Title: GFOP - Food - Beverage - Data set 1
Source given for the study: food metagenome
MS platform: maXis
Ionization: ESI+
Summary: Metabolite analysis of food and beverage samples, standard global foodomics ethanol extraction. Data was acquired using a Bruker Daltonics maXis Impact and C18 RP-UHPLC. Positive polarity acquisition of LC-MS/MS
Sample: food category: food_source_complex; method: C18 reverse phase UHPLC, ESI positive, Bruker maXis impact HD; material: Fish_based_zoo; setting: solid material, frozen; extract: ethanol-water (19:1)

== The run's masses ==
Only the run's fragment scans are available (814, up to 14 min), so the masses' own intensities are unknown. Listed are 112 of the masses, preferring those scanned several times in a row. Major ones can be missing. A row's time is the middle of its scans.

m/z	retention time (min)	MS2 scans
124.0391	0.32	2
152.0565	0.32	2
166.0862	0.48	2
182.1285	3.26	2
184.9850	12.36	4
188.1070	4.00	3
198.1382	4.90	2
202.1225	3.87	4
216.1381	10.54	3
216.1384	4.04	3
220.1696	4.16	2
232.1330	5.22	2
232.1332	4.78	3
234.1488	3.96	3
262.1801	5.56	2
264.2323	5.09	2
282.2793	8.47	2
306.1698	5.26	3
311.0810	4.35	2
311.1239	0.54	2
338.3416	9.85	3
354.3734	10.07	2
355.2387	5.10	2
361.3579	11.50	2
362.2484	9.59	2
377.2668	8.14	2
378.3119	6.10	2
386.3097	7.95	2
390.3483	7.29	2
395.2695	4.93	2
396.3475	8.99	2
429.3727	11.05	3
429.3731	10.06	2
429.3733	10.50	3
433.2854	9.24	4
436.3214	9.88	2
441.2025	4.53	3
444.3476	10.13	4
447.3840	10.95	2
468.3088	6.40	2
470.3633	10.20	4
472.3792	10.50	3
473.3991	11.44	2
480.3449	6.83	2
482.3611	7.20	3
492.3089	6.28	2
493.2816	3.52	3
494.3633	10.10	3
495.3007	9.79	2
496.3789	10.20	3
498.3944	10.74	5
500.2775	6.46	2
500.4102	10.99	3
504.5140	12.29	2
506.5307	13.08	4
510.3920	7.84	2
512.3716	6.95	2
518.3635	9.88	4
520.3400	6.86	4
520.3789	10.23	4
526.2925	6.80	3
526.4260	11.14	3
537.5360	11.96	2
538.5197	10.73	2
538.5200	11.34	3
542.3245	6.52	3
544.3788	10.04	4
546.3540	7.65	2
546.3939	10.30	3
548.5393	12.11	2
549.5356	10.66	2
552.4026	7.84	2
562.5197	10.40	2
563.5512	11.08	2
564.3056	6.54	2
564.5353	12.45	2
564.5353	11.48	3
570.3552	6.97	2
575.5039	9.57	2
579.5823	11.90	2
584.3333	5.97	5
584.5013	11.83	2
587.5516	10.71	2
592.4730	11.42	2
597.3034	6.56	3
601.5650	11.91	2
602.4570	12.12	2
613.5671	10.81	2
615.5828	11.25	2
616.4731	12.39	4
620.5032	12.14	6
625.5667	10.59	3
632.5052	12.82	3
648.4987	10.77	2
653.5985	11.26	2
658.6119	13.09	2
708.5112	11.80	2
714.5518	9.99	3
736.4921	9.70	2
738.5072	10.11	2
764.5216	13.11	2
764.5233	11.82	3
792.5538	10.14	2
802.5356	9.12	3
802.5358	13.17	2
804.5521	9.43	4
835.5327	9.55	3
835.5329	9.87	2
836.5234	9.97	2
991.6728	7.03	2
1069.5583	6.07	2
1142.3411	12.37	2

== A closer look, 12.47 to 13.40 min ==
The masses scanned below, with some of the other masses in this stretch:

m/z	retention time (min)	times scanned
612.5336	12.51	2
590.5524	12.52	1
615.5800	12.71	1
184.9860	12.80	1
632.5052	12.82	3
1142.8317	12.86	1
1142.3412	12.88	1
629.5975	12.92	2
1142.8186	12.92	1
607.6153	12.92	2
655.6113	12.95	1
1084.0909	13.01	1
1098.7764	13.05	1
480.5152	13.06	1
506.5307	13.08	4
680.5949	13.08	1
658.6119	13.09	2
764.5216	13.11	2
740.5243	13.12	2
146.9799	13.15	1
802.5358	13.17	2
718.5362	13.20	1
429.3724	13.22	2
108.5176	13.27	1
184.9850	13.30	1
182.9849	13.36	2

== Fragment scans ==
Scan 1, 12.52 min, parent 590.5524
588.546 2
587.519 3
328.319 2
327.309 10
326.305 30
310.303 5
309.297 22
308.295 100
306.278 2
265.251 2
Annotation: Tentatively 2-[(9Z)-octadecenoylamino]ethyl (9Z)-octadecenoate, CCCCCCCCC=CCCCCCCCC(=O)NCCOC(=O)CCCCCCCC=CCCCCCCCC or a related isomer (C38H71NO3, [M+H]+). Estimated probability 0.61. Class: Fatty Acyls.
Peak assignments:
- m/z 326.305 C20H40NO2+
- m/z 308.295 C20H38NO+

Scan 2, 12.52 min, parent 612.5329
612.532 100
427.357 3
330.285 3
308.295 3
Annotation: Elutes with scan 1, and the two masses fit one molecule, C38H71NO3, as [M+H]+ there and [M+Na]+ here. That would make the ion C38H71NNaO3+.

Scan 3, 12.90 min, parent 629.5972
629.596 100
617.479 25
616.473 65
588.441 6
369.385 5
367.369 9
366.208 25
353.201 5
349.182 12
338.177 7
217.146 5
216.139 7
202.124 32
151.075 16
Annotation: Composition C39H78N2NaO2+; not identified further. Another ion of the same compound would help confirm this.

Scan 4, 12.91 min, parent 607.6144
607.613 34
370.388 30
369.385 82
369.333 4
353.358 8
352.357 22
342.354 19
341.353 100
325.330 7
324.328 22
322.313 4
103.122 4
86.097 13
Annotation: C39H79N2O2+; most likely C39H78N2O2 as [M+H]+. No structure assigned. Estimated probability 0.90.
Candidates for C39H78N2O2 [M+H]+, with the chance of each:
- CCCCCCCCCCCCCCCCCC(=O)NCCCCCNC(=O)CCCCCCCCCCCCCCC (in silico) 0.19
- not listed 0.81
Peak assignments:
- m/z 607.613 C39H79N2O2+ precursor
- m/z 369.385 C23H49N2O+
- m/z 352.357 C23H46NO+
- m/z 341.353 C21H45N2O+
- m/z 103.122 C5H15N2+
- m/z 86.097 C5H12N+

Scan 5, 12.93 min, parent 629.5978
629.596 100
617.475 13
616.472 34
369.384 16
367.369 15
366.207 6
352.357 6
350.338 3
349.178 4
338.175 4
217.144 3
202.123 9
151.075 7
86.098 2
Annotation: Appears at about the same time as scan 4, and together they fit one molecule, C39H78N2O2, as [M+H]+ there and [M+Na]+ here. The ion is then C39H78N2NaO2+.

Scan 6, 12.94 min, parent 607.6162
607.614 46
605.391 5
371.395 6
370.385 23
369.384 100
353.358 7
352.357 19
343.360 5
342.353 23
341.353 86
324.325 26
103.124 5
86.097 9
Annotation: C39H79N2O2+; most likely C39H78N2O2 as [M+H]+. No structure assigned. Estimated probability 0.89. Class: Fatty Acyls.
Candidates for C39H78N2O2 [M+H]+, with the chance of each:
- CCCCCCCCCCCCCCCCCC(=O)NCCCCCNC(=O)CCCCCCCCCCCCCCC (in silico) 0.19
- not listed 0.81
Peak assignments:
- m/z 607.614 C39H79N2O2+ precursor
- m/z 369.384 C23H49N2O+
- m/z 352.357 C23H46NO+
- m/z 341.353 C21H45N2O+
- m/z 324.325 C21H42NO+
- m/z 86.097 C5H12N+

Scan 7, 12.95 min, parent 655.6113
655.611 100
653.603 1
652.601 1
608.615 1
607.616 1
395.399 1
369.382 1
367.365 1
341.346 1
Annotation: Best ion formula, uncertain: C41H80N2NaO2+. Another ion of the same compound would help confirm this.

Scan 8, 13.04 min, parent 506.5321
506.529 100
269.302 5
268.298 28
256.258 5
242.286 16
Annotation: Best ion formula, uncertain: C34H68NO+. A better scan would help confirm this.

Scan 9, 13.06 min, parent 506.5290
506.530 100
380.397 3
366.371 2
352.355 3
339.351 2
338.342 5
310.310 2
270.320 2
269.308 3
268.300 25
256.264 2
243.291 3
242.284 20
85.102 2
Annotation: C34H68NO+; most likely C34H67NO as [M+H]+. No structure assigned. Estimated probability 0.89.
Candidates for C34H67NO [M+H]+, with the chance of each:
- N-hexadecyloctadec-9-enamide, CCCCCCCCC=CCCCCCCCC(=O)NCCCCCCCCCCCCCCCC 0.19
- CCCCCCC=CCCCCCCCC(=O)NCCCCCCCCCCCCCCCCCC (in silico) 0.11
- not listed 0.70
Peak assignments:
- m/z 506.530 C34H68NO+ precursor
- m/z 338.342 C22H44NO+ loss of C12H24
- m/z 310.310 C20H40NO+ loss of C14H28
- m/z 268.300 C18H38N+
- m/z 256.264 C16H34NO+
- m/z 242.284 C16H36N+
- m/z 85.102 C6H13+

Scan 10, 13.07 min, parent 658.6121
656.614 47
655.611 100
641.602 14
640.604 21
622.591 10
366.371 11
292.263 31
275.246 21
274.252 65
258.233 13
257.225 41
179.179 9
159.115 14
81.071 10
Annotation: Composition C43H80NO3+; not identified further. A better scan would help confirm this.

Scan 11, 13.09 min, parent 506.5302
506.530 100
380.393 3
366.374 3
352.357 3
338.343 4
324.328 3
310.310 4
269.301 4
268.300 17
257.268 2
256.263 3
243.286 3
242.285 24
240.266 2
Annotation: C34H68NO+; most likely C34H67NO as [M+H]+. No structure assigned. Estimated probability 0.87.
Candidates for C34H67NO [M+H]+, with the chance of each:
- N-hexadecyloctadec-9-enamide, CCCCCCCCC=CCCCCCCCC(=O)NCCCCCCCCCCCCCCCC 0.19
- CCCCCCC=CCCCCCCCC(=O)NCCCCCCCCCCCCCCCCCC (in silico) 0.11
- not listed 0.70
Peak assignments:
- m/z 506.530 C34H68NO+ precursor
- m/z 366.374 C24H48NO+ loss of C10H20
- m/z 352.357 C23H46NO+ loss of C11H22
- m/z 310.310 C20H40NO+ loss of C14H28
- m/z 268.300 C18H38N+
- m/z 256.263 C16H34NO+
- m/z 242.285 C16H36N+

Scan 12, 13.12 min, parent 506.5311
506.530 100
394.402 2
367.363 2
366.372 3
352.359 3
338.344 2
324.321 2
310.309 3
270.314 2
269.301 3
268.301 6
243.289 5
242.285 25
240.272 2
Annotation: C34H68NO+; most likely C34H67NO as [M+H]+. No structure assigned. Estimated probability 0.87.
Candidates for C34H67NO [M+H]+, with the chance of each:
- N-hexadecyloctadec-9-enamide, CCCCCCCCC=CCCCCCCCC(=O)NCCCCCCCCCCCCCCCC 0.19
- CCCCCCC=CCCCCCCCC(=O)NCCCCCCCCCCCCCCCCCC (in silico) 0.11
- not listed 0.70
Peak assignments:
- m/z 506.530 C34H68NO+ precursor
- m/z 366.372 C24H48NO+ loss of C10H20
- m/z 352.359 C23H46NO+ loss of C11H22
- m/z 310.309 C20H40NO+ loss of C14H28
- m/z 268.301 C18H38N+
- m/z 242.285 C16H36N+

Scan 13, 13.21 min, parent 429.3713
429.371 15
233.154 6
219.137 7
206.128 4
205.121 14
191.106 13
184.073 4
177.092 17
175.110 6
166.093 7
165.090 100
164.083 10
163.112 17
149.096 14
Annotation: C29H49O2+; most likely C29H48O2 as [M+H]+. No structure assigned. Estimated probability 0.73. Class: Prenol lipids.
Peak assignments:
- m/z 429.371 C29H49O2+ precursor
- m/z 233.154 C15H21O2+ loss of C14H28
- m/z 219.137 C14H19O2+
- m/z 191.106 C12H15O2+
- m/z 177.092 C11H13O2+
- m/z 165.090 C10H13O2+
- m/z 164.083 C10H12O2+•
- m/z 163.112 C11H15O+
- m/z 149.096 C10H13O+

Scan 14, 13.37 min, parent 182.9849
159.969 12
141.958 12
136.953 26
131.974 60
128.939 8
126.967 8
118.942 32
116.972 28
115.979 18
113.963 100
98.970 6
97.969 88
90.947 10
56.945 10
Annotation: Reads as inorganic or metal-containing ion. Estimated probability 0.80.

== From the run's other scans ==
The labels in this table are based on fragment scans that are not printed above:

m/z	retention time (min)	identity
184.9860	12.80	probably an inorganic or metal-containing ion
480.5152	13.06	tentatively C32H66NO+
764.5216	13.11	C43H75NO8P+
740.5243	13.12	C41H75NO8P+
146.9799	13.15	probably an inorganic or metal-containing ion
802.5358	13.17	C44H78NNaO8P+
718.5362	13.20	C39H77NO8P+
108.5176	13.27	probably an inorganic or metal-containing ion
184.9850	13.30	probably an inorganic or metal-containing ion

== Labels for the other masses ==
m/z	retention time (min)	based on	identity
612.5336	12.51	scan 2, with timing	probably [M+Na]+ of the molecule that gives 590.5524 (C38H71NO3)
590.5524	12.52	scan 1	tentatively 2-[(9Z)-octadecenoylamino]ethyl (9Z)-octadecenoate or an isomer, C38H71NO3 [M+H]+
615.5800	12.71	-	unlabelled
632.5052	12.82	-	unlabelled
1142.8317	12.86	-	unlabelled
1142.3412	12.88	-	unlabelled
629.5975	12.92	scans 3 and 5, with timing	probably [M+Na]+ of the molecule that gives 607.6153 (C39H78N2O2)
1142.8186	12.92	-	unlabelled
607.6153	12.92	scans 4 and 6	probably C39H78N2O2 [M+H]+
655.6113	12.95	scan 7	tentatively C41H80N2NaO2+
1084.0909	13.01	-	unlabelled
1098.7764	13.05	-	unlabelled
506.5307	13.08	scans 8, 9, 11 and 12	probably C34H67NO [M+H]+
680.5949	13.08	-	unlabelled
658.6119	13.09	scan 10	probably C43H80NO3+
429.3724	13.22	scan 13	probably C29H48O2 [M+H]+
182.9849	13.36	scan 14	probably an inorganic or metal-containing ion

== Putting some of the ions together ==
- At 12.52 min, 2 masses probably come from one molecule, tentatively 2-[(9Z)-octadecenoylamino]ethyl (9Z)-octadecenoate or an isomer (C38H71NO3): 590.5524 [M+H]+ and 612.5336 [M+Na]+.
- At 12.92 min, 2 masses probably come from one molecule, C39H78N2O2: 607.6153 [M+H]+ and 629.5975 [M+Na]+.